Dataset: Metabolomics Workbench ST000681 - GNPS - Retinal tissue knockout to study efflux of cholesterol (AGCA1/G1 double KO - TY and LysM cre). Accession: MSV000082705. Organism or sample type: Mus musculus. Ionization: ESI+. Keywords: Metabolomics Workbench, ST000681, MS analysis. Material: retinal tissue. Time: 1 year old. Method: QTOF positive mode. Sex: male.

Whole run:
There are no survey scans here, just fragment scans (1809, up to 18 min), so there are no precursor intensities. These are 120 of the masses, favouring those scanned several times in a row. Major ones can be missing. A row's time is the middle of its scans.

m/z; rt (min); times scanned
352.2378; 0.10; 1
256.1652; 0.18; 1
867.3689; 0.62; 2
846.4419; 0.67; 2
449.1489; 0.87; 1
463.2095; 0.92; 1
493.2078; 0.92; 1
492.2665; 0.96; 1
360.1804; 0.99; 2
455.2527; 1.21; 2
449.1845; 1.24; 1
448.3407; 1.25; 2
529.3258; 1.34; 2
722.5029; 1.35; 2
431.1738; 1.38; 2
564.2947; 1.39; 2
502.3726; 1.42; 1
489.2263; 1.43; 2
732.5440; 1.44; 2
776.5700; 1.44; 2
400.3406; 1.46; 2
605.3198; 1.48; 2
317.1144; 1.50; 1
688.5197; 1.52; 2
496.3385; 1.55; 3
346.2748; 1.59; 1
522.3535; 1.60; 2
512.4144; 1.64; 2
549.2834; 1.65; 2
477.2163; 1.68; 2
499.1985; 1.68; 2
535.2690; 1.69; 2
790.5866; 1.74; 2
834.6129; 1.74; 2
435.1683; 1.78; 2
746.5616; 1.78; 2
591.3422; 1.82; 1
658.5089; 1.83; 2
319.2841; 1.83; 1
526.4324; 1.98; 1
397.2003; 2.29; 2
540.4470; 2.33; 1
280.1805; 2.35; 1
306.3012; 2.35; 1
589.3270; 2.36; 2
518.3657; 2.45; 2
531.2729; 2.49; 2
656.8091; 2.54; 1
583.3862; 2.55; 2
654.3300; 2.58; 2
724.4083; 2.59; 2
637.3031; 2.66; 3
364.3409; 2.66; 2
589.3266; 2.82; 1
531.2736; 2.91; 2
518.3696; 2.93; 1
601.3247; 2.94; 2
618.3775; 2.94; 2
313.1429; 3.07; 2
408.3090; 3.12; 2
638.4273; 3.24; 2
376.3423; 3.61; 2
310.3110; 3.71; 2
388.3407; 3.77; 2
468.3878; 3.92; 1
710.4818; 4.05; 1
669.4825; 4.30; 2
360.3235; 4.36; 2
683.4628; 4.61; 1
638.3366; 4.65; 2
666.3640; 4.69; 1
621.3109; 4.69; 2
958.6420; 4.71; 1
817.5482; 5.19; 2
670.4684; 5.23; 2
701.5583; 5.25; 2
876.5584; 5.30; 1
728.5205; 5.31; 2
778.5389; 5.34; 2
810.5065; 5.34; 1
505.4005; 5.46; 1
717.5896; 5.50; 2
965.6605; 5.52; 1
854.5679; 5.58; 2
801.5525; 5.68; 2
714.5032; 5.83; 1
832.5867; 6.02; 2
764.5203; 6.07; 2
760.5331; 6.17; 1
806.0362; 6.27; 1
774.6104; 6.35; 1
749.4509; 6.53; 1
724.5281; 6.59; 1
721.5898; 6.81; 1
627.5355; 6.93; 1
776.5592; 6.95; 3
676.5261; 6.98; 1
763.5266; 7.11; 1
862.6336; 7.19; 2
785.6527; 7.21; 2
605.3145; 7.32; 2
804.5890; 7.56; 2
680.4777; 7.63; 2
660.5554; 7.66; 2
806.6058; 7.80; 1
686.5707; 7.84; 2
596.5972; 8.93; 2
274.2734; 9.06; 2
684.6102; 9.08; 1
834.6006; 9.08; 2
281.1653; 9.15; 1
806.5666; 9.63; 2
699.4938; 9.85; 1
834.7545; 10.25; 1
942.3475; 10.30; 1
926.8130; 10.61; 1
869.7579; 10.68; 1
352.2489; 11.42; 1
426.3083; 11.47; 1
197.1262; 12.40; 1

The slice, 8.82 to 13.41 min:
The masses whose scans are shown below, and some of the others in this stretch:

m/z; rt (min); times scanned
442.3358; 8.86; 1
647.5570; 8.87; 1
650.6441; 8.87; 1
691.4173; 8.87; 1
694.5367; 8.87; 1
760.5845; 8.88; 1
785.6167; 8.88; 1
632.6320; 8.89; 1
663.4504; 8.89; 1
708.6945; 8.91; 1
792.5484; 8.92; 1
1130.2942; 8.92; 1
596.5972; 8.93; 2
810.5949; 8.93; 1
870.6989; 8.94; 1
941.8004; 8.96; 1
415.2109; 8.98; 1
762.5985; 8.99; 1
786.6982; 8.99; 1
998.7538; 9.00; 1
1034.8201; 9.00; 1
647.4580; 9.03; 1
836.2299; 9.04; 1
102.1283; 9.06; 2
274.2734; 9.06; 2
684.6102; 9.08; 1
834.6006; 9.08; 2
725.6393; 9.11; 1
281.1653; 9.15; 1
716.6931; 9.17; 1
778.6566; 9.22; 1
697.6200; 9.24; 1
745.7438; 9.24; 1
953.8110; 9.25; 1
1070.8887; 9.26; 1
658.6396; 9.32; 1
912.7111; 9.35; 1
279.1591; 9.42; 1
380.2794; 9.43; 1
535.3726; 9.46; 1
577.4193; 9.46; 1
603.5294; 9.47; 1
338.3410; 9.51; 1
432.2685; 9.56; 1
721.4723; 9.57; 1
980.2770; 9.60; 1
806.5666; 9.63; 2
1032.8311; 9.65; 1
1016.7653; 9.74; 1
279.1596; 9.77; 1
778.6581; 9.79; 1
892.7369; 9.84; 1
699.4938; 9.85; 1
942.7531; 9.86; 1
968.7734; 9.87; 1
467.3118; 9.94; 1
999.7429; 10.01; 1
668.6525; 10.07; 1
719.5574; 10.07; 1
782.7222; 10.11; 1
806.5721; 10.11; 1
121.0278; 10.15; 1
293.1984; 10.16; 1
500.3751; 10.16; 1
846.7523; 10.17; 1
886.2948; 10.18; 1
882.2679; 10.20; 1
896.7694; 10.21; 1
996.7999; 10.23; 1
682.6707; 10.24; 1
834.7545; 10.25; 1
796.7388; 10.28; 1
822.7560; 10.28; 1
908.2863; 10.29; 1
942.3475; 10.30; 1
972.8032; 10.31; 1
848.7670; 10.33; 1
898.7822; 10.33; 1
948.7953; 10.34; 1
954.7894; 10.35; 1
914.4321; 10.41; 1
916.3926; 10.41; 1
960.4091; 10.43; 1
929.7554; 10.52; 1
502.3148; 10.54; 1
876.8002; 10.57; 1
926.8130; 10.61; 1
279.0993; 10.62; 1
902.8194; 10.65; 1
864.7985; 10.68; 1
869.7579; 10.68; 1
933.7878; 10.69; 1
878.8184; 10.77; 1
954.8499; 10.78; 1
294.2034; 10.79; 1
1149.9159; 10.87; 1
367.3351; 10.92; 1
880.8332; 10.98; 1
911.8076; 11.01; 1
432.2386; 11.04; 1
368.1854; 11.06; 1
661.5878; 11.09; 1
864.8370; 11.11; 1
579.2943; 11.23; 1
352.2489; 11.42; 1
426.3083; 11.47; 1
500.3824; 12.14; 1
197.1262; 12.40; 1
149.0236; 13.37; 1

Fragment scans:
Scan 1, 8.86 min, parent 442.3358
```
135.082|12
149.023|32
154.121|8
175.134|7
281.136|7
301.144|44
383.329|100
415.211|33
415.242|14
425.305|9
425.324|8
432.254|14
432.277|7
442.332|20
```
Ion formula probably C21H48NO8+. A better scan would help confirm this. Some main peaks are unassigned, so the spectrum may be mixed.

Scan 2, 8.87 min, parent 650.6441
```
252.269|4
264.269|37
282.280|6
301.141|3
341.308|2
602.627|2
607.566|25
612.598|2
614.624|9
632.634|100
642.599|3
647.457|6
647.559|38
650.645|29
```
Lipid: Cer 18:1;O2/24:0 (C42H83NO3, [M+H]+). Double-bond positions are not determined.
Annotated peaks:
- 264.269 C18H34N+
- 282.280 C18H36NO+
- 614.624 C42H80NO+ loss of 2 H2O
- 632.634 C42H82NO2+ loss of H2O
- 650.645 precursor

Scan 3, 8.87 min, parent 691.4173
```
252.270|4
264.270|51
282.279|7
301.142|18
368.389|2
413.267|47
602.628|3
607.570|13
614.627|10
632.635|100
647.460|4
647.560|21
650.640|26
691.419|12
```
Ion formula probably C40H60NaO8+. A better scan would help confirm this. Some main peaks are unassigned, so the spectrum may be mixed.

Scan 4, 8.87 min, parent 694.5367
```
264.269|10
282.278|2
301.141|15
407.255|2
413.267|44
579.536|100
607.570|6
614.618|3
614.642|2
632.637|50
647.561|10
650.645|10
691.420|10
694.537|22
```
The ion is C37H77NO8P+.

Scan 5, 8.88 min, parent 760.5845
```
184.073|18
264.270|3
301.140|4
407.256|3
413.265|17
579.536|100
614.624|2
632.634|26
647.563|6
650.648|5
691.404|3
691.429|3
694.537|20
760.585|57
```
Ion formula probably C42H83NO8P+. A better scan would help confirm this.
Annotated peaks:
- 184.073 C5H15NO4P+
- 301.140 C11H26O7P+
- 413.265 C19H42O7P+
- 579.536 C37H71O4+
- 647.563 C41H75O5+
- 694.537 C37H77NO8P+ loss of C5H6
- 760.585 precursor

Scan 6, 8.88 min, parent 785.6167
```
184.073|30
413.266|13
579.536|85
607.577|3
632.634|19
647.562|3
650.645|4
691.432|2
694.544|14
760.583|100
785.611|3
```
Ion formula probably C44H86N2O7P+.
Annotated peaks:
- 184.073 C5H15NO4P+
- 632.634 C42H82NO2+
- 650.645 C42H84NO3+
- 694.544 C40H75N2O5P+•
- 785.611 precursor

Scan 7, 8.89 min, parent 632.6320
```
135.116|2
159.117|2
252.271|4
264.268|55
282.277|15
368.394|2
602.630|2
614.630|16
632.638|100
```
Comes out with scan 2, and together they fit one molecule, C42H83NO3, as [M+H]+ there and [M+H-H2O]+ here. So this ion is probably C42H82NO2+.
Annotated peaks:
- 264.268 C18H34N+
- 632.638 precursor

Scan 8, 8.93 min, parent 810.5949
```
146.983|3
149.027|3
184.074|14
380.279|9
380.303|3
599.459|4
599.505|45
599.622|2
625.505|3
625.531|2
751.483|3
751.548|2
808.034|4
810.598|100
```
Ion formula probably C46H85NO8P+. A better scan would help confirm this.
Annotated peaks:
- 184.074 C5H15NO4P+
- 380.279 C22H38NO4+
- 599.505 C39H67O4+
- 625.531 C38H74O4P+
- 810.598 precursor

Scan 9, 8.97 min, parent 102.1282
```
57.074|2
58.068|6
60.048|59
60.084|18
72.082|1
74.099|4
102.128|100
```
Ion formula probably C6H16N+.

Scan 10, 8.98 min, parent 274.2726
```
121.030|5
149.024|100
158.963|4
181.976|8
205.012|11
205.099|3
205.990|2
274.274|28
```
Ion formula probably C16H36NO2+. A better scan would help confirm this. Some main peaks are unassigned, so the spectrum may be mixed.

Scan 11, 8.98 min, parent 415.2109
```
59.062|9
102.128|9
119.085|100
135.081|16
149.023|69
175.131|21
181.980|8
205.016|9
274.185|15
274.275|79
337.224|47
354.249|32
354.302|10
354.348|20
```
Ion formula probably C24H31O6+.

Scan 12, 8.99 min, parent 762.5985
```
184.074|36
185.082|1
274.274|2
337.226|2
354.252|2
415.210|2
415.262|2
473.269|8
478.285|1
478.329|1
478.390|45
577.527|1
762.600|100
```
Lipid: PC 34:0 (C42H84NO8P, [M+H]+). Only the total of carbons and double bonds is known.
Annotated peaks:
- 184.074 C5H15NO4P+
- 274.274 C16H36NO2+
- 762.600 precursor

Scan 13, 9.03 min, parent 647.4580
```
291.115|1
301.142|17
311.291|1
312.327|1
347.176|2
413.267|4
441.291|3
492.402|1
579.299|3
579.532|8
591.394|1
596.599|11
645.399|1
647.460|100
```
Ion formula probably C42H64O3P+. The call may need more than this one scan.

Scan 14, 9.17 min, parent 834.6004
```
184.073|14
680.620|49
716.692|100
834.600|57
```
Ion formula probably C48H85NO8P+.

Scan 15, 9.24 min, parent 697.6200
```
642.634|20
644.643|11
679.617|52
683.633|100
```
Reads as inorganic or metal-containing ion.

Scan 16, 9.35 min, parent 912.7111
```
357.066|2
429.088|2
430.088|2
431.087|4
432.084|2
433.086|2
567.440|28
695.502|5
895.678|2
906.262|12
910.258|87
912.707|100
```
Level 3: TG 56:12 | C59H90O6 | [M+NH4]+. Sum composition; the individual chains are not resolved.
Annotated peaks:
- 567.440 C37H59O4+
- 695.502 C47H67O4+
- 912.707 precursor

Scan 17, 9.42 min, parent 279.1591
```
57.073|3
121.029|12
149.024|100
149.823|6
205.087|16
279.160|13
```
Likely formula C16H22O4 ([M+H]+, ion C16H23O4+). Class: Benzene and substituted derivatives.
Annotated peaks:
- 121.029 C7H5O2+
- 149.024 C8H5O3+
- 205.087 C12H13O3+ loss of C4H10O
- 279.160 precursor
Ranked candidates for C16H22O4 [M+H]+:
- 47% Octyl hydrogen phthalate, CCCCCCCCOC(=O)c1ccccc1C(=O)O
- 13% Dibutyl phthalate, CCCCOC(=O)c1ccccc1C(=O)OCCCC
- 4% Diisobutyl phthalate, CC(C)COC(=O)c1ccccc1C(=O)OCC(C)C
- 36% not listed

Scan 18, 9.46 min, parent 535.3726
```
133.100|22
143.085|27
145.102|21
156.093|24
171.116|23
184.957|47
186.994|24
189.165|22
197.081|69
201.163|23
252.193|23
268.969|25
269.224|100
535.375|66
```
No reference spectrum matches. No confident formula. Small ions: 145.102 C11H13+.

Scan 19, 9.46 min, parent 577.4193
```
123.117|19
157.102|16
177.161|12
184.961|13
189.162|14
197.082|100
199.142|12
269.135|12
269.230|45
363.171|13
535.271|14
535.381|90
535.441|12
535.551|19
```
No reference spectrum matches. No confident formula. Small ions: 157.102 C12H13+, 123.117 C9H15+.

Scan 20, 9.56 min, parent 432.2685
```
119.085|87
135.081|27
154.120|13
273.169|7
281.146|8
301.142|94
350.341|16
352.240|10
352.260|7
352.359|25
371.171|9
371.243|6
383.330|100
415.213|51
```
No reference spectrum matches. No confident formula. Small ions: 135.081 C9H11O+, 119.085 C9H11+.

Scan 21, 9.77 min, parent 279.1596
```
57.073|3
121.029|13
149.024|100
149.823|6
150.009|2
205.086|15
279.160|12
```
Likely formula C16H22O4 ([M+H]+, ion C16H23O4+).
Annotated peaks:
- 121.029 C7H5O2+
- 149.024 C8H5O3+
- 205.086 C12H13O3+ loss of C4H10O
- 279.160 precursor
Ranked candidates for C16H22O4 [M+H]+:
- 49% Octyl hydrogen phthalate, CCCCCCCCOC(=O)c1ccccc1C(=O)O
- 15% Dibutyl phthalate, CCCCOC(=O)c1ccccc1C(=O)OCCCC
- 4% Diisobutyl phthalate, CC(C)COC(=O)c1ccccc1C(=O)OCC(C)C
- 32% not listed

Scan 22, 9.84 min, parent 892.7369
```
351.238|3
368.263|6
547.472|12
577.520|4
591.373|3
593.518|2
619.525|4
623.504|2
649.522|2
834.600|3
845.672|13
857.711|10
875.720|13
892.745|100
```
triacylglycerol; TG 54:8; C57H94O6; [M+NH4]+.
Annotated peaks:
- 547.472 C35H63O4+
- 577.520 C37H69O4+
- 623.504 C41H67O4+
- 649.522 C43H69O4+
- 892.745 precursor

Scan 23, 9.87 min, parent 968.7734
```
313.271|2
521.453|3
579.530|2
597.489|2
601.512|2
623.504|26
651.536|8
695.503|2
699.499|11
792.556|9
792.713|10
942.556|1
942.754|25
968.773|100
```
Ion formula probably C63H102NO6+.
Annotated peaks:
- 597.489 C39H65O4+
- 623.504 C41H67O4+
- 651.536 C43H71O4+
- 695.503 C47H67O4+
- 699.499 C46H67O5+
- 792.713 C49H94NO6+
- 942.754 C61H100NO6+ loss of C2H2
- 968.773 precursor

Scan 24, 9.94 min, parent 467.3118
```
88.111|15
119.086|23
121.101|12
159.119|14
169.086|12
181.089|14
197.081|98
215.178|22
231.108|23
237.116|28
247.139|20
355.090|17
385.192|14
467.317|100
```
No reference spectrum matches. No confident formula. Small ions: 121.101 C9H13+, 119.086 C9H11+.

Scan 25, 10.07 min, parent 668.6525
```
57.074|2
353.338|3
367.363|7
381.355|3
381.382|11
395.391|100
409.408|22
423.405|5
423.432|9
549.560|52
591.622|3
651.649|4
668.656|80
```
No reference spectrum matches. Formula candidates: C42H86NO4+, score 0.27.

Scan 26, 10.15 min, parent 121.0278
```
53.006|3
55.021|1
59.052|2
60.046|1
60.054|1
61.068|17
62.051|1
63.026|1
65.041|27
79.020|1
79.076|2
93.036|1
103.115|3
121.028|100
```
Ion formula probably C7H5O2+. The call may need more than this one scan.

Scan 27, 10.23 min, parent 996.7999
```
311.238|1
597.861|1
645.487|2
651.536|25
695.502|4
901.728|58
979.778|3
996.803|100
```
[M+NH4]+ of TG 62:12, C65H102O6 (rule-based lipid annotation).
Annotated peaks:
- 651.536 C43H71O4+
- 695.502 C47H67O4+
- 901.728 C59H97O6+ loss of C6H9N
- 979.778 C65H103O6+ loss of NH3
- 996.803 precursor

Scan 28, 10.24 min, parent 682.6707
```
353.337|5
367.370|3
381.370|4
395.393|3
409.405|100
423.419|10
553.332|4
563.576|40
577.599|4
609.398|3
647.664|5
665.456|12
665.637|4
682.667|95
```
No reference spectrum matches. Formula candidates: C43H88NO4+, score 0.75. If C43H88NO4+: fragment formulas: 563.576 C38H75O2+, 423.419 C28H55O2+, 409.405 C27H53O2+.

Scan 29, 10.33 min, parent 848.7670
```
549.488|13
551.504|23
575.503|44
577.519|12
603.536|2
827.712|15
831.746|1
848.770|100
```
Ion formula probably C53H100NO6+. The selected precursor is its M+2 isotope peak.

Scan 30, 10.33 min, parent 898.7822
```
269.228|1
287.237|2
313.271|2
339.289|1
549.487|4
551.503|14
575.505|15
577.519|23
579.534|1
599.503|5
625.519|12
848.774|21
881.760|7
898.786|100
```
The ion is C57H104NO6+.
Annotated peaks:
- 269.228 C20H29+
- 287.237 C20H31O+
- 339.289 C21H39O3+
- 549.487 C35H65O4+
- 551.503 C35H67O4+
- 575.505 C37H67O4+
- 577.519 C37H69O4+
- 579.534 C37H71O4+
- 599.503 C39H67O4+
- 625.519 C41H69O4+
- 848.774 C53H102NO6+ loss of C4H2
- 881.760 C57H101O6+ loss of NH3
- 898.786 precursor

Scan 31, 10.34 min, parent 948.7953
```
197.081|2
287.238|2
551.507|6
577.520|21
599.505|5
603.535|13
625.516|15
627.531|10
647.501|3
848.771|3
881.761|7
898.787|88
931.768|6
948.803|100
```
The ion is C61H106NO6+.
Annotated peaks:
- 577.520 C37H69O4+
- 599.505 C39H67O4+
- 603.535 C39H71O4+
- 625.516 C41H69O4+
- 881.761 C57H101O6+ loss of C4H5N
- 898.787 C57H104NO6+ loss of C4H2
- 948.803 precursor

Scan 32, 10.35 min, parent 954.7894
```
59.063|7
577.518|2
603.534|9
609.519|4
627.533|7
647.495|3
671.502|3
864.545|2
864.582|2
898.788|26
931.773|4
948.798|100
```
Ion formula probably C63H104NO5+. This ion alone may not settle the call.

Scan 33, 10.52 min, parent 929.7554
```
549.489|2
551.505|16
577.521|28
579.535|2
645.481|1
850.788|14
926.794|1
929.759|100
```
Ion formula probably C59H102NaO6+.

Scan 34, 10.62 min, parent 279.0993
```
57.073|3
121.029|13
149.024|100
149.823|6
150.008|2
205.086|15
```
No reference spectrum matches. Formula candidates: C16H16NaO3+, score 0.19.

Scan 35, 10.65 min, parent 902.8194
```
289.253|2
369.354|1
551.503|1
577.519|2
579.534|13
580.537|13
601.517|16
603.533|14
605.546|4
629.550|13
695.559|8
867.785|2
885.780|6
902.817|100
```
The ion is C57H108NO6+. Class: Glycerolipids.
Annotated peaks:
- 289.253 C20H33O+
- 369.354 C27H45+
- 551.503 C35H67O4+
- 577.519 C37H69O4+
- 579.534 C37H71O4+
- 601.517 C39H69O4+
- 603.533 C39H71O4+
- 629.550 C41H73O4+
- 867.785 C57H103O5+ loss of H2O + NH3
- 902.817 precursor

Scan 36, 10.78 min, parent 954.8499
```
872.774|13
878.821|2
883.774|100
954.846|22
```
Ion formula probably C61H112NO6+.
Annotated peaks:
- 872.774 C55H102NO6+ loss of C6H10
- 883.774 C57H103O6+ loss of C4H9N
- 954.846 precursor

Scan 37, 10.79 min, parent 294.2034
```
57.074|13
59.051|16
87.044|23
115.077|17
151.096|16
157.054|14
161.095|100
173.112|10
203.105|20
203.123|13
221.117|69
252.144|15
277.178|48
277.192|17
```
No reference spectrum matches. No confident formula. Neutral losses: NH3 to 277.178. Small ions: 87.044 C4H7O2+.

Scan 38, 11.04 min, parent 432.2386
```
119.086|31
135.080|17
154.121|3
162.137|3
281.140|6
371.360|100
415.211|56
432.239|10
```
Ion formula probably C24H34NO6+. The call may need more than this one scan.
Annotated peaks:
- 119.086 C9H11+
- 135.080 C9H11O+
- 281.140 C15H21O5+
- 415.211 C24H31O6+ loss of NH3
- 432.239 precursor

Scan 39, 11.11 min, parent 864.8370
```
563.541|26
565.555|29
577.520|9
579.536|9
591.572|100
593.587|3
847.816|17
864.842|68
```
Ion formula probably C55H110NO5+.
Annotated peaks:
- 563.541 C37H71O3+
- 565.555 C37H73O3+
- 579.536 C37H71O4+
- 591.572 C39H75O3+
- 847.816 C55H107O5+ loss of NH3
- 864.842 precursor

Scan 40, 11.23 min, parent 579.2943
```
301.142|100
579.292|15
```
The ion is C32H44NaO8+. A better scan would help confirm this.
Annotated peaks:
- 301.142 C16H22NaO4+
- 579.292 precursor

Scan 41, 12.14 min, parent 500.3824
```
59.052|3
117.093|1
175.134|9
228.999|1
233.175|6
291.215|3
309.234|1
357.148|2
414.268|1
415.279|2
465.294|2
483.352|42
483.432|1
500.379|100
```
[M+NH4]+ of C24H50O9; a weak lead is PPG (8), CC(O)COC(C)COC(C)COC(C)COC(C)COC(C)COC(C)COC(C)CO or something close to it. Class: Organooxygen compounds.
Annotated peaks:
- 175.134 C9H19O3+
- 233.175 C12H25O4+
- 483.352 C24H51O9+ loss of NH3
- 500.379 precursor
Ranked candidates for C24H50O9 [M+NH4]+:
- 10% PPG (8), CC(O)COC(C)COC(C)COC(C)COC(C)COC(C)COC(C)COC(C)CO
- 7% CC(O)COC(C)COC(C)COC(C)COCC(C)OCC(C)OCC(C)OCC(C)O
- 6% OCCCOCCCOCCCOCCCOCCCOCCCOCCCOCCCO
- 77% not listed

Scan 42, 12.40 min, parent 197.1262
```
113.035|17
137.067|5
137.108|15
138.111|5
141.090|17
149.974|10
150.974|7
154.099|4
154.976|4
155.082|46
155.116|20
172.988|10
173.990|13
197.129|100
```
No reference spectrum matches. No confident formula. Neutral losses: C2H2O to 155.116.

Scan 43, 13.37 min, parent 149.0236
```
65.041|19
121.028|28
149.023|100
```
The ion is C8H5O3+.
Annotated peaks:
- 121.028 C7H5O2+ loss of CO
- 149.023 precursor

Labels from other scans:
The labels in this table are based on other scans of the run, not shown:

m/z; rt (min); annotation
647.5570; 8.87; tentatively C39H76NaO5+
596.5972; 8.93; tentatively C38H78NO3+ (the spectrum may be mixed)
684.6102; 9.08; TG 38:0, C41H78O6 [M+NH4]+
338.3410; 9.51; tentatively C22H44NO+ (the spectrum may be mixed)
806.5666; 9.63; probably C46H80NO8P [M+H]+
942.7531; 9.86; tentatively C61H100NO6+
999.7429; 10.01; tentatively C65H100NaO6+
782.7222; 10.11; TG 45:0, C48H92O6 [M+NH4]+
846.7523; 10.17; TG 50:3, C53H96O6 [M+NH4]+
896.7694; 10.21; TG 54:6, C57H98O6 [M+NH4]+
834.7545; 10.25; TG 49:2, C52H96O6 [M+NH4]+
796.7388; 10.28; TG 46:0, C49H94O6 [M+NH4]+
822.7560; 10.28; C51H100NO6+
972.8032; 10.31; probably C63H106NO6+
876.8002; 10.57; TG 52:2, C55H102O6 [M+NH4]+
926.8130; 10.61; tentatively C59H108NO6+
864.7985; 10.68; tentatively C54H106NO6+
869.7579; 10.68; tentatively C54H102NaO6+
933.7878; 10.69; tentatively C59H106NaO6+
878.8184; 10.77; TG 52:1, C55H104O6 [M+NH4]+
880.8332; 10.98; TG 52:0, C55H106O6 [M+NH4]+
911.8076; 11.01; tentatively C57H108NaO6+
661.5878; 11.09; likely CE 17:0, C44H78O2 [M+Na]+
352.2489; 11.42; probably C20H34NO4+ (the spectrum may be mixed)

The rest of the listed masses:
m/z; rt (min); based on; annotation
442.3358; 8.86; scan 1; tentatively C21H48NO8+ (the spectrum may be mixed)
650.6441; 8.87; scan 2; Cer 18:1;O2/24:0, C42H83NO3 [M+H]+
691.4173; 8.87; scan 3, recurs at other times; tentatively C40H60NaO8+ (the spectrum may be mixed) (perhaps background, or a peak's tail)
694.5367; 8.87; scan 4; probably C37H77NO8P+
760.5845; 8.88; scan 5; tentatively C42H83NO8P+
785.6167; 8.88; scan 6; tentatively C44H86N2O7P+
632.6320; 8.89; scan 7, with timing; probably [M+H-H2O]+ of the molecule that gives 650.6441 (Cer 18:1;O2/24:0)
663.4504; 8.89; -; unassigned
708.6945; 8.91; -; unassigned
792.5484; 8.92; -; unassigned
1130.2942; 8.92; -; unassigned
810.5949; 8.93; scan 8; tentatively C46H85NO8P+
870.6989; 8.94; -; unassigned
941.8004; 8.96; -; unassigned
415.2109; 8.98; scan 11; tentatively C24H31O6+
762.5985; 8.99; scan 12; PC 34:0, C42H84NO8P [M+H]+
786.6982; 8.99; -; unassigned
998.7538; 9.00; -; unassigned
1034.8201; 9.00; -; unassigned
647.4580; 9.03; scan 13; tentatively C42H64O3P+
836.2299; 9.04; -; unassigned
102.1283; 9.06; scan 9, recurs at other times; tentatively C6H16N+ (perhaps background, or a peak's tail)
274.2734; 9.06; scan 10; tentatively C16H36NO2+ (the spectrum may be mixed)
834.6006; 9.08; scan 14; tentatively C48H85NO8P+
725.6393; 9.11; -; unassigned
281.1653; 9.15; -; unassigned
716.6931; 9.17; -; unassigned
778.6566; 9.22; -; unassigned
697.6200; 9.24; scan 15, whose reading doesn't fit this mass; unassigned
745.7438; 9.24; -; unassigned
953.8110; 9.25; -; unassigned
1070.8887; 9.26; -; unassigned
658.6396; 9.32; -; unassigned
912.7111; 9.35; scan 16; TG 56:12, C59H90O6 [M+NH4]+
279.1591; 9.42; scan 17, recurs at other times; probably C16H22O4 [M+H]+ (perhaps background, or a peak's tail)
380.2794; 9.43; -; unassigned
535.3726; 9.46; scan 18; unassigned
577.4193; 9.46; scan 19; unassigned
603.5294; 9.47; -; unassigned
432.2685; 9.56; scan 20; unassigned
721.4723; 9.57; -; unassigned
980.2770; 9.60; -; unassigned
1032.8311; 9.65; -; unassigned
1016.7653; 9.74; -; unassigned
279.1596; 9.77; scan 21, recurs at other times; probably C16H22O4 [M+H]+ (perhaps background, or a peak's tail)
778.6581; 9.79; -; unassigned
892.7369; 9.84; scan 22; TG 54:8, C57H94O6 [M+NH4]+
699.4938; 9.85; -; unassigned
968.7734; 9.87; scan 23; tentatively C63H102NO6+
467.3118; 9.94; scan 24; unassigned
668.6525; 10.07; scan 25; unassigned
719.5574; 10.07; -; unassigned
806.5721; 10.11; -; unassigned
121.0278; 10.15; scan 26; tentatively C7H5O2+
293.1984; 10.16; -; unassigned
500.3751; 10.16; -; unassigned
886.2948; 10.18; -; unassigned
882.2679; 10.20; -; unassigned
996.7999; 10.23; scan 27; TG 62:12, C65H102O6 [M+NH4]+
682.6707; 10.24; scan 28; unassigned
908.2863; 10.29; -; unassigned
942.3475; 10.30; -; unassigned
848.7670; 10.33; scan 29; perhaps an isotope peak of C53H100NO6+
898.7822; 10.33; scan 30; C57H104NO6+
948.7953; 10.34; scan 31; C61H106NO6+
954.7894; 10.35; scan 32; tentatively C63H104NO5+
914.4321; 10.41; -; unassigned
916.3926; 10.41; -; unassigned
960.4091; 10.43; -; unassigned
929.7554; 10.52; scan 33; tentatively C59H102NaO6+
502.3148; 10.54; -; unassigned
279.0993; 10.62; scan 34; unassigned
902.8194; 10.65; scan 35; C57H108NO6+
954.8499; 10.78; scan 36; tentatively C61H112NO6+
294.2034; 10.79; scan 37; unassigned
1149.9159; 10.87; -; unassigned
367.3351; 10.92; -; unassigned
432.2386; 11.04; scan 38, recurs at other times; tentatively C24H34NO6+ (perhaps background, or a peak's tail)
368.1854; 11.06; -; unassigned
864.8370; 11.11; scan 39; tentatively C55H110NO5+
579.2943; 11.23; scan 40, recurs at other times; probably C32H44NaO8+ (perhaps background, or a peak's tail)
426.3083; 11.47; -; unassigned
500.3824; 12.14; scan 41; tentatively PPG (8) or an isomer, C24H50O9 [M+NH4]+, usually a lab contaminant
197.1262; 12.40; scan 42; unassigned
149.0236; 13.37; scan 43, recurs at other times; C8H5O3+ (perhaps background, or a peak's tail)

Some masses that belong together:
- At 8.87 min, 2 masses probably come from one molecule, Cer 18:1;O2/24:0 (C42H83NO3): 650.6441 [M+H]+ and 632.6320 [M+H-H2O]+.